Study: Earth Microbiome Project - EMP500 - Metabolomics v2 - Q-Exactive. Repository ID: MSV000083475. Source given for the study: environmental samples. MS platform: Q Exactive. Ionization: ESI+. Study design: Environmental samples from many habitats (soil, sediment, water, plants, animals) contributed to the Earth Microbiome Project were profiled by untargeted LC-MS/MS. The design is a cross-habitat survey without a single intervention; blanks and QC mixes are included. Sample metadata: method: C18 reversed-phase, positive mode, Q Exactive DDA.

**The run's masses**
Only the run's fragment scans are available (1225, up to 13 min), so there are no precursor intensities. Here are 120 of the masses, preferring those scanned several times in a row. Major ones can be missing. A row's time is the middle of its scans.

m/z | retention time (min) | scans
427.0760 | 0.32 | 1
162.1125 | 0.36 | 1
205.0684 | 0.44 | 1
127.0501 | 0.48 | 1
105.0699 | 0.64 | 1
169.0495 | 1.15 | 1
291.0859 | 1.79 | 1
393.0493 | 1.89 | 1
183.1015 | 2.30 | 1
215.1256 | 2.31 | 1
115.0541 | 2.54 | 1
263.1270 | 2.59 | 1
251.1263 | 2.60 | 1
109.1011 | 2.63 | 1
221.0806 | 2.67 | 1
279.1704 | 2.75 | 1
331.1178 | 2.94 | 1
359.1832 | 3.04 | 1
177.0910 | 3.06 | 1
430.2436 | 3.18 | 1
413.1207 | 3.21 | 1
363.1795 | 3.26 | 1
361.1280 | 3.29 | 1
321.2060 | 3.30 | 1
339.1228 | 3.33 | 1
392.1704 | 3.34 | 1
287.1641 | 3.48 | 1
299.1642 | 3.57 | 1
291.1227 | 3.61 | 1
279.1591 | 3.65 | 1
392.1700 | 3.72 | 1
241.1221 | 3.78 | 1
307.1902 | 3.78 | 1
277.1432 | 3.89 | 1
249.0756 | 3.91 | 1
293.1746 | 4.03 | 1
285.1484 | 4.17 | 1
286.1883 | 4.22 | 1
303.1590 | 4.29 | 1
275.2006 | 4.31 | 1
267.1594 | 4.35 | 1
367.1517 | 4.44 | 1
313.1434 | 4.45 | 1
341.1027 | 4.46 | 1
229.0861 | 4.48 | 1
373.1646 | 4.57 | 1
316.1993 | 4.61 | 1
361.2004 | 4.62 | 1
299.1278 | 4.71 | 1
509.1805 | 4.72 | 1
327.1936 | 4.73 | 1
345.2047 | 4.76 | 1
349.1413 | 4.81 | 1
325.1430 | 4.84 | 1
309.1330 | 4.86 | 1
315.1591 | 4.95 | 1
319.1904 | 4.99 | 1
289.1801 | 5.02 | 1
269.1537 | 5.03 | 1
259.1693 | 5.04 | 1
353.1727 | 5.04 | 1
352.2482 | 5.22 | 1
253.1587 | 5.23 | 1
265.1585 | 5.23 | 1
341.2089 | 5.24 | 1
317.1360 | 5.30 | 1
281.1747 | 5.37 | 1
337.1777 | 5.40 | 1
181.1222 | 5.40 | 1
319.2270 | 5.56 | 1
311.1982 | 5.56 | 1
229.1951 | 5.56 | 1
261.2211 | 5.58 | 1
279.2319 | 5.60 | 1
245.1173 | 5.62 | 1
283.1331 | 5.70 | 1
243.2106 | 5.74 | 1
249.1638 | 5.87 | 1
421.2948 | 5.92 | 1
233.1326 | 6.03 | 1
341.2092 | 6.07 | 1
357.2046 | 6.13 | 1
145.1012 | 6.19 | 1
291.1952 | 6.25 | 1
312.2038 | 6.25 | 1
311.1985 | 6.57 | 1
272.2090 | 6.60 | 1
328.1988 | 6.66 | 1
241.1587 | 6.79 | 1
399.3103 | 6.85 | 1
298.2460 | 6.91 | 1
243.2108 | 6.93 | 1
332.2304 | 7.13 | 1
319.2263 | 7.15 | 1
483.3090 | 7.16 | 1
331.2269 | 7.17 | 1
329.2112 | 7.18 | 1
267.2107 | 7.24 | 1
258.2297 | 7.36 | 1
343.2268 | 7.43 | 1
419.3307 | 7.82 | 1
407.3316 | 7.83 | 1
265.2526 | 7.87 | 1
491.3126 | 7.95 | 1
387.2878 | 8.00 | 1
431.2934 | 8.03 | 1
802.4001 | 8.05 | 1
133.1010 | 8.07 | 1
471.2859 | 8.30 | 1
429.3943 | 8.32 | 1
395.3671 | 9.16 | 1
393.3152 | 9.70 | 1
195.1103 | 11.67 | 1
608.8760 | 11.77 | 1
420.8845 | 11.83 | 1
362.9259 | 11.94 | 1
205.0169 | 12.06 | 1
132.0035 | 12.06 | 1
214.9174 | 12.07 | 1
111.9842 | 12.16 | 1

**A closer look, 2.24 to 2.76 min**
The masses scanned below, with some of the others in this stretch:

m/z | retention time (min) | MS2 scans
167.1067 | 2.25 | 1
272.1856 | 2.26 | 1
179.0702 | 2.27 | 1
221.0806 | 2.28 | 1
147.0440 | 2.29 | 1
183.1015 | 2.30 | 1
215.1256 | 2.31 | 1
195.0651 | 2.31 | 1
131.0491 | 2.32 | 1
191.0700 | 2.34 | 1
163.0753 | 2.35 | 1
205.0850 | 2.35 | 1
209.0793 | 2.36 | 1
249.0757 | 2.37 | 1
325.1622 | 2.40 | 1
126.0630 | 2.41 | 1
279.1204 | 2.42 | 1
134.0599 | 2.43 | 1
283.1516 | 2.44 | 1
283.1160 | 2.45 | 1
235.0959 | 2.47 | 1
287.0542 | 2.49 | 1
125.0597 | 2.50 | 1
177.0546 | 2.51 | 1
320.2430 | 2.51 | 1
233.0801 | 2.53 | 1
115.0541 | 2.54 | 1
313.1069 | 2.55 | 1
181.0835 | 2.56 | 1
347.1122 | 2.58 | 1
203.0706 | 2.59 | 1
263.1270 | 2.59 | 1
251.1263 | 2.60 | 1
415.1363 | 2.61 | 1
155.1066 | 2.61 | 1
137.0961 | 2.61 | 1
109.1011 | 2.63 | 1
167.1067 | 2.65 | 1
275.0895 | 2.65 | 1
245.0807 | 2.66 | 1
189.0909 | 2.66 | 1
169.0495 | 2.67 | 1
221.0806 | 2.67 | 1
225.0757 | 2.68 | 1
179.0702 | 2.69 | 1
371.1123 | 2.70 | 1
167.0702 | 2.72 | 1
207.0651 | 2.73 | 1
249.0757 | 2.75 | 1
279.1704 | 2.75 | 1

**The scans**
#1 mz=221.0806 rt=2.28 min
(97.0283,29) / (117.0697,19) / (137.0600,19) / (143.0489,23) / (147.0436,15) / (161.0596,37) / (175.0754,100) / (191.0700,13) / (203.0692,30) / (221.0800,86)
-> Composition C12H13O4+; not identified further.

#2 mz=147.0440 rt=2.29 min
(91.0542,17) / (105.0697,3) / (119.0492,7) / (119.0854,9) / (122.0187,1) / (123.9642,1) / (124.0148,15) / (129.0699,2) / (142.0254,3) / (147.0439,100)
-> Losses from the precursor: CO to 119.0492. Composition C9H7O2+; not identified further. May be an in-source fragment.

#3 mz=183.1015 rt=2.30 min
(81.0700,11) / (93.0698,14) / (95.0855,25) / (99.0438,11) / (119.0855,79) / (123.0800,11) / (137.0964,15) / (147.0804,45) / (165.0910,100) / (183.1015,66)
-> Composition C10H15O3+; not identified further.

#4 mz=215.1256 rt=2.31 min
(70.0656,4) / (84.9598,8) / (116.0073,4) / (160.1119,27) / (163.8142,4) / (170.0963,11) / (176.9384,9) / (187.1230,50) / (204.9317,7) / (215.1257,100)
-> Reads as inorganic or metal-containing ion. A better scan would help confirm this.

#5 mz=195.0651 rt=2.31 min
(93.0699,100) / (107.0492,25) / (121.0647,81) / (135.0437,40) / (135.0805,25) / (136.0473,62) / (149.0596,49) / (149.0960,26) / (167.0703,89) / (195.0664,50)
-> Composition C10H11O4+; not identified further.

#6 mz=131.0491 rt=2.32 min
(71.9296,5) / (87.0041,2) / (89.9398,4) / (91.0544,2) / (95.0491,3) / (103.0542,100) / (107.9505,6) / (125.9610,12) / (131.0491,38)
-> Composition C9H7O+; not identified further.

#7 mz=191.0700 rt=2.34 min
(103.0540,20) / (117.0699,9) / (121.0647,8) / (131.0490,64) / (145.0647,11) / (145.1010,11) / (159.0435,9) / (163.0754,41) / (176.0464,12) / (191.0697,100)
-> Composition C11H11O3+; not identified further.

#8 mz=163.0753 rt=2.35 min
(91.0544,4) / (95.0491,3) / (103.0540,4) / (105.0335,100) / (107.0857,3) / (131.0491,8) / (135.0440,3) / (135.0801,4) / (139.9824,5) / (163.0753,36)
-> Composition C10H11O2+; not identified further.
Possible structures for C10H10O2 [M+H]+ (probability):
Allyl benzoate, C=CCOC(=O)c1ccccc1 (0.15)
Benzoylacetone, CC(=O)CC(=O)c1ccccc1 (0.15)
none of these (0.70)

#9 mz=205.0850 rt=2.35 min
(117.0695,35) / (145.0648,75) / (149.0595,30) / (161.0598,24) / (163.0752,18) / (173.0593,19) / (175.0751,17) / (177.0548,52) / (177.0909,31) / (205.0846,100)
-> Losses from the precursor: CO to 177.0909, C2H4 to 177.0548, CH4O to 173.0593, C2H4O2 to 145.0648. By mass alone: 117.0695 C9H9+.

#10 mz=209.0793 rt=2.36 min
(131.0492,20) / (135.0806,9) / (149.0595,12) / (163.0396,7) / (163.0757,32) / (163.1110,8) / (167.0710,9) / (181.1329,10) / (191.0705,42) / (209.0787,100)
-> By mass alone: 135.0806 C9H11O+.

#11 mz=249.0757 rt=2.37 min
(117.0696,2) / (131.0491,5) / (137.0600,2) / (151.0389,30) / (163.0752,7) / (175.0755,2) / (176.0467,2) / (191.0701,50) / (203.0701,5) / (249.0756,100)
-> Ion C13H13O5+, likely [M+H]+ of C13H12O5; structure open.

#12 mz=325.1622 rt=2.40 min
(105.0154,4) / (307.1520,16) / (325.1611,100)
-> Losses from the precursor: H2O to 307.1520. Ion C15H26NaO6+, likely [M+Na]+ of C15H26O6; structure open. A better scan would help confirm this.

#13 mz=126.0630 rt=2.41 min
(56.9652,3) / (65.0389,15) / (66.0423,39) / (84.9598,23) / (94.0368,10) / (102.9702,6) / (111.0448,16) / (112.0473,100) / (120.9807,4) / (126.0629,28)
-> Losses from the precursor: C2H4O2 to 66.0423. Composition C7H9O2+; not identified further. What was isolated is the M+1 isotope of that ion.

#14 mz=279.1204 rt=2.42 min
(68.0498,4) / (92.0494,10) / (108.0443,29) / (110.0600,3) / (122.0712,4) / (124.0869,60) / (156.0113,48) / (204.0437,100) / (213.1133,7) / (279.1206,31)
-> Composition C13H20NaO5+; not identified further. This ion alone may not settle the call.

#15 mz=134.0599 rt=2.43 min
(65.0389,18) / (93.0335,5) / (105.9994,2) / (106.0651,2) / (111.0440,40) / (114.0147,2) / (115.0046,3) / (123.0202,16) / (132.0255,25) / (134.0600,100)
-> Composition C8H8NO+; not identified further.

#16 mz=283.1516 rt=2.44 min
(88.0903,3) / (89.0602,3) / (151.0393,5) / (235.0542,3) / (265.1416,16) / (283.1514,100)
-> Losses from the precursor: H2O to 265.1416. Best ion formula, uncertain: C13H24NaO5+.

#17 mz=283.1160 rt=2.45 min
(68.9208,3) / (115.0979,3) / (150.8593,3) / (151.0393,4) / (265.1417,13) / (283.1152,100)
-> Best ion formula, uncertain: C12H20NaO6+. A better scan would help confirm this.

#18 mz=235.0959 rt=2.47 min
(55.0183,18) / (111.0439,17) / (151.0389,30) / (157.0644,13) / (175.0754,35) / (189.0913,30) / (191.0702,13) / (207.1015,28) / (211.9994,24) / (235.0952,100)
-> Composition C13H15O4+; not identified further.

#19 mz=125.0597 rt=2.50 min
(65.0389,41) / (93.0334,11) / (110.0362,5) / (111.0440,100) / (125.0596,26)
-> Losses from the precursor: CH4O to 93.0334, C2H4O2 to 65.0389. Likely Guaiacol, COc1ccccc1O (C7H8O2, [M+H]+).
Possible structures for C7H8O2 [M+H]+ (probability):
Guaiacol, COc1ccccc1O (0.86)
methyl cyclopenta-1,4-diene-1-carboxylate, COC(=O)C1=CCC=C1 (0.06)
none of these (0.08)

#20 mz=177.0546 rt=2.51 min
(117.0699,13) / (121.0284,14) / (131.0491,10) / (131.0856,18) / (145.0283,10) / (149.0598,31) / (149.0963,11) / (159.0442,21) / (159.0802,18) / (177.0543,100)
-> Composition C10H9O3+; not identified further.

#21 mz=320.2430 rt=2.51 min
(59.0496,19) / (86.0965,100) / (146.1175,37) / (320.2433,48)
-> Best ion formula, uncertain: C16H34NO5+. This ion alone may not settle the call.

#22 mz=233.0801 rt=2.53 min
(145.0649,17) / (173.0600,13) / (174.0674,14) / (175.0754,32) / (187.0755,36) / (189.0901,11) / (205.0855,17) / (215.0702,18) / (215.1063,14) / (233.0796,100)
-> Losses from the precursor: H2O to 215.0702, CO to 205.0855, CH2O2 to 187.0755, C2H4O2 to 173.0600. Best ion formula, uncertain: C13H13O4+. A better scan would help confirm this.

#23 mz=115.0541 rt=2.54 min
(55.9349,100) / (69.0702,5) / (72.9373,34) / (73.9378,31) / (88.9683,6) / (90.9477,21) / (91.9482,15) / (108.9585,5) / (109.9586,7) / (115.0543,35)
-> Reads as inorganic or metal-containing ion.

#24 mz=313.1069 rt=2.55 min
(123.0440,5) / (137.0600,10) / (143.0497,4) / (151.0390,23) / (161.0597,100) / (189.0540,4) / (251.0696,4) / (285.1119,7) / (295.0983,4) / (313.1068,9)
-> Ion C18H17O5+, likely [M+H]+ of C18H16O5; structure open.
Possible structures for C18H16O5 [M+H]+ (probability):
Sappanone A Dimethyl Ether, COc1ccc2c(c1)OCC(=Cc1ccc(OC)c(O)c1)C2=O (0.19)
none of these (0.81)

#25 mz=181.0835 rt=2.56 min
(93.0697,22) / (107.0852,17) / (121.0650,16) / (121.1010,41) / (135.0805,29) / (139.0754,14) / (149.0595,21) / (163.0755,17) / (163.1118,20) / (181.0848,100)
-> Best ion formula, uncertain: C8H14NaO3+.

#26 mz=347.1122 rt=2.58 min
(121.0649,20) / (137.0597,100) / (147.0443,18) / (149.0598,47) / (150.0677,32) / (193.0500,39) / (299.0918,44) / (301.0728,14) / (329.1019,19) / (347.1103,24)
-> Composition C18H19O7+; not identified further.
Possible structures (probability):
guaiacylglycerol-beta-vanillic acid ether, COc1cc(C(O)C(CO)Oc2ccc(C(=O)O)cc2OC)ccc1O as [M+H-H2O]+ (0.27)
COc1cc(C2Oc3cc(C=O)cc(OC)c3OC2CO)ccc1O as [M+H]+ (0.05)
COc1cc(C2Oc3c(OC)cc(C(=O)O)cc3C2CO)ccc1O as [M+H]+ (0.05)
none of these (0.63)

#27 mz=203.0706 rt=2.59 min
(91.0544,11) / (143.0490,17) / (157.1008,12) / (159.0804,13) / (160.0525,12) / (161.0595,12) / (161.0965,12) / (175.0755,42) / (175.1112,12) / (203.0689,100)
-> Losses from the precursor: CO to 175.0755, C2H2O to 161.0595, CO2 to 159.0804, C2H4O2 to 143.0490. By mass alone: 91.0544 C7H7+. Commonly read as 91.0544 (benzyl or tropylium), though other structures fit.

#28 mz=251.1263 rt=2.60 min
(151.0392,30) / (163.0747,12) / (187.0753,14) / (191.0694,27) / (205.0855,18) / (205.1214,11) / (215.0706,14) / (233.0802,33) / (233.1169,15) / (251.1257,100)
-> Losses from the precursor: CH2O2 to 205.1214, C2H6O to 205.0855.

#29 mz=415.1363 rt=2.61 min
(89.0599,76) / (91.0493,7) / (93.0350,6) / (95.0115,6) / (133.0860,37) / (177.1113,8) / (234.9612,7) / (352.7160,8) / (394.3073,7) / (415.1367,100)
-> Composition C20H24NaO8+; not identified further. This ion alone may not settle the call.

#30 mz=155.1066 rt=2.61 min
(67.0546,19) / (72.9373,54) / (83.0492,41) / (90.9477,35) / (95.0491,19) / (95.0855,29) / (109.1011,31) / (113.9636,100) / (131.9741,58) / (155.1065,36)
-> Losses from the precursor: CH2O2 to 109.1011, C2H4O2 to 95.0855. Ion C9H15O2+, likely [M+H]+ of C9H14O2; structure open. Much of the strong signal is not assigned to this ion.

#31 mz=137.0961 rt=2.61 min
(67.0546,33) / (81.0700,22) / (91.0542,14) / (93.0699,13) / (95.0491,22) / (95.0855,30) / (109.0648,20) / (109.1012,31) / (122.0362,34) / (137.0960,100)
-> Appears at about the same time as scan 30, and together they fit one molecule, C9H14O2, as [M+H]+ there and [M+H-H2O]+ here. So this ion is probably C9H13O+.

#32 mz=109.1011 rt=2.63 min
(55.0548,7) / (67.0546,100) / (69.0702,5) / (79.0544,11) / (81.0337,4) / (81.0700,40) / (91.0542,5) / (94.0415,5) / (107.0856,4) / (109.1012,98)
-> Composition C8H13+; not identified further.

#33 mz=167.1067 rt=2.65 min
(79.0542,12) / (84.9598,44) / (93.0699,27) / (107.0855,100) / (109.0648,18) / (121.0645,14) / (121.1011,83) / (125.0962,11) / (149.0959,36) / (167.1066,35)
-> Composition C10H15O2+; not identified further.

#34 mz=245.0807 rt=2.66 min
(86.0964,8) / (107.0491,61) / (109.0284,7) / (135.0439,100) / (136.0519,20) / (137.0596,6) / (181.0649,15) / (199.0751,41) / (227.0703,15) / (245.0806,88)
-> [M+H]+, C14H12O4, Oc1cc(O)cc(C=Cc2ccc(O)c(O)c2)c1, piceatannol [level 2]

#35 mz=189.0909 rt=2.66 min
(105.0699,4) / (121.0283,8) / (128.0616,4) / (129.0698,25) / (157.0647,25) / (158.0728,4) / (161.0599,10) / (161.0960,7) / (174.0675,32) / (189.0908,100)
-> Composition C12H13O2+; not identified further.

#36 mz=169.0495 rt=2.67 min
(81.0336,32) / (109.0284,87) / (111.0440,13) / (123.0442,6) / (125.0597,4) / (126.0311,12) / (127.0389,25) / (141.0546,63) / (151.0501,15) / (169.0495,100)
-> Composition C8H9O4+; not identified further.

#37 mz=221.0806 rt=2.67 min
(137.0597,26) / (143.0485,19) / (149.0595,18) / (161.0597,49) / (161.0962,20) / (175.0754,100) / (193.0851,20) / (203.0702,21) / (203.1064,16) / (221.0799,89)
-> Composition C12H13O4+; not identified further.

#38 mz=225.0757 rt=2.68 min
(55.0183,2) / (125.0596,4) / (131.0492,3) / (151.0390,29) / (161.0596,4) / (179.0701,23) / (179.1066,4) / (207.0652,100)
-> Ion C11H13O5+, likely [M+H]+ of C11H12O5; structure open.

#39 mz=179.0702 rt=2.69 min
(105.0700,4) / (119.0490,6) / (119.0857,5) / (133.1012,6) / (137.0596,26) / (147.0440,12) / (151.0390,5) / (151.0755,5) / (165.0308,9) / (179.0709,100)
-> Composition C10H11O3+; not identified further. May be an in-source fragment.

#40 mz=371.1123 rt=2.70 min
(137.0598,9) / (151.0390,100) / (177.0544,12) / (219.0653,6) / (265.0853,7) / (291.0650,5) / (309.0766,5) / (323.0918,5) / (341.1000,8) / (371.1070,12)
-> Composition C20H19O7+; not identified further.

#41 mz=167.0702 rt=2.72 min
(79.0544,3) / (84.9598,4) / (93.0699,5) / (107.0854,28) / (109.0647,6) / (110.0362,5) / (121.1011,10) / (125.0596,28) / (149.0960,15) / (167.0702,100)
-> Losses from the precursor: C2H2O to 125.0596, C2H2O3 to 93.0699. Ion C9H11O3+, likely [M+H]+ of C9H10O3; structure open.

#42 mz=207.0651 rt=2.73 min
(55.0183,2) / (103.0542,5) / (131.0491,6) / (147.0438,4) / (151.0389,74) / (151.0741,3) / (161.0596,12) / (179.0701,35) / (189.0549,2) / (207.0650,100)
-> Appears at about the same time as scan 38, and the two masses fit one molecule, C11H12O5, as [M+H]+ there and [M+H-H2O]+ here. The ion is then C11H11O4+.

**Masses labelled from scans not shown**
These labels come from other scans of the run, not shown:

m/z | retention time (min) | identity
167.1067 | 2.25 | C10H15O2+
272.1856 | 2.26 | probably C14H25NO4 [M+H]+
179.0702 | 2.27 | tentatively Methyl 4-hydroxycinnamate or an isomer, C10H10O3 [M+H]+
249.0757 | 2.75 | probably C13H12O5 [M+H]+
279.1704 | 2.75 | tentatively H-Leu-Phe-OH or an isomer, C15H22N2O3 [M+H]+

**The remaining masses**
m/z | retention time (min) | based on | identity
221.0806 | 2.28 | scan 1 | C12H13O4+
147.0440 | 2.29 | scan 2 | probably C9H7O2+
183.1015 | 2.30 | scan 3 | C10H15O3+
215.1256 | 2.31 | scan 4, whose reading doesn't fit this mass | unlabelled
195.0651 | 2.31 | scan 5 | C10H11O4+
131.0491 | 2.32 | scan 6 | C9H7O+
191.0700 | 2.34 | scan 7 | C11H11O3+
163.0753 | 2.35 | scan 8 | C10H11O2+
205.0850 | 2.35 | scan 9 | unlabelled
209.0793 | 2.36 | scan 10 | unlabelled
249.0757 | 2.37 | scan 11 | probably C13H12O5 [M+H]+
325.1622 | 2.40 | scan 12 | probably C15H26O6 [M+Na]+
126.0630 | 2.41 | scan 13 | perhaps an isotope peak of C7H9O2+
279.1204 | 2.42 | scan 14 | probably C13H20NaO5+
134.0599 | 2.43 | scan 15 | probably C8H8NO+
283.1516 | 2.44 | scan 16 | tentatively C13H24NaO5+
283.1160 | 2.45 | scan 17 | tentatively C12H20NaO6+
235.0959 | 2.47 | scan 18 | C13H15O4+
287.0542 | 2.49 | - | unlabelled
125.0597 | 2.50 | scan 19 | likely Guaiacol, C7H8O2 [M+H]+
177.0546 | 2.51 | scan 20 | C10H9O3+
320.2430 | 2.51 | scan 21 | tentatively C16H34NO5+
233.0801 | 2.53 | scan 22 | tentatively C13H13O4+
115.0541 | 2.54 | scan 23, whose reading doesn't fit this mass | unlabelled
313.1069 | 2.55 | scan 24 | probably C18H16O5 [M+H]+
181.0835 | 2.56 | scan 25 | tentatively C8H14NaO3+
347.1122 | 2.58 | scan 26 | C18H19O7+
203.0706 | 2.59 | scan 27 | unlabelled
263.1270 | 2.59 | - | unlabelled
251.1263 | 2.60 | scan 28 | unlabelled
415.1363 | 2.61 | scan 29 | probably C20H24NaO8+
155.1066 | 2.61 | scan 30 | probably C9H14O2 [M+H]+ (the spectrum may be mixed)
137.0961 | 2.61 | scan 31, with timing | probably [M+H-H2O]+ of the molecule that gives 155.1066 (C9H14O2)
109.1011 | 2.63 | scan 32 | C8H13+
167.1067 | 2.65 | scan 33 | C10H15O2+
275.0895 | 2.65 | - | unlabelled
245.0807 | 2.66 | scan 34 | putatively piceatannol, C14H12O4 [M+H]+
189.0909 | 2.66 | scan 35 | C12H13O2+
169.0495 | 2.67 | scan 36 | C8H9O4+
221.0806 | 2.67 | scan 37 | C12H13O4+
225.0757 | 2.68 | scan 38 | probably C11H12O5 [M+H]+
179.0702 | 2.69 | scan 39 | C10H11O3+
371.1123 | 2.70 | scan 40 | C20H19O7+
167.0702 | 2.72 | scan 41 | probably C9H10O3 [M+H]+
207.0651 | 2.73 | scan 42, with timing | probably [M+H-H2O]+ of the molecule that gives 225.0757 (C11H12O5)

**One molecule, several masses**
- At 2.61 min, 2 masses probably come from one molecule, C9H14O2: 155.1066 [M+H]+ and 137.0961 [M+H-H2O]+.
- At 2.68 min, 2 masses probably come from one molecule, C11H12O5: 225.0757 [M+H]+ and 207.0651 [M+H-H2O]+.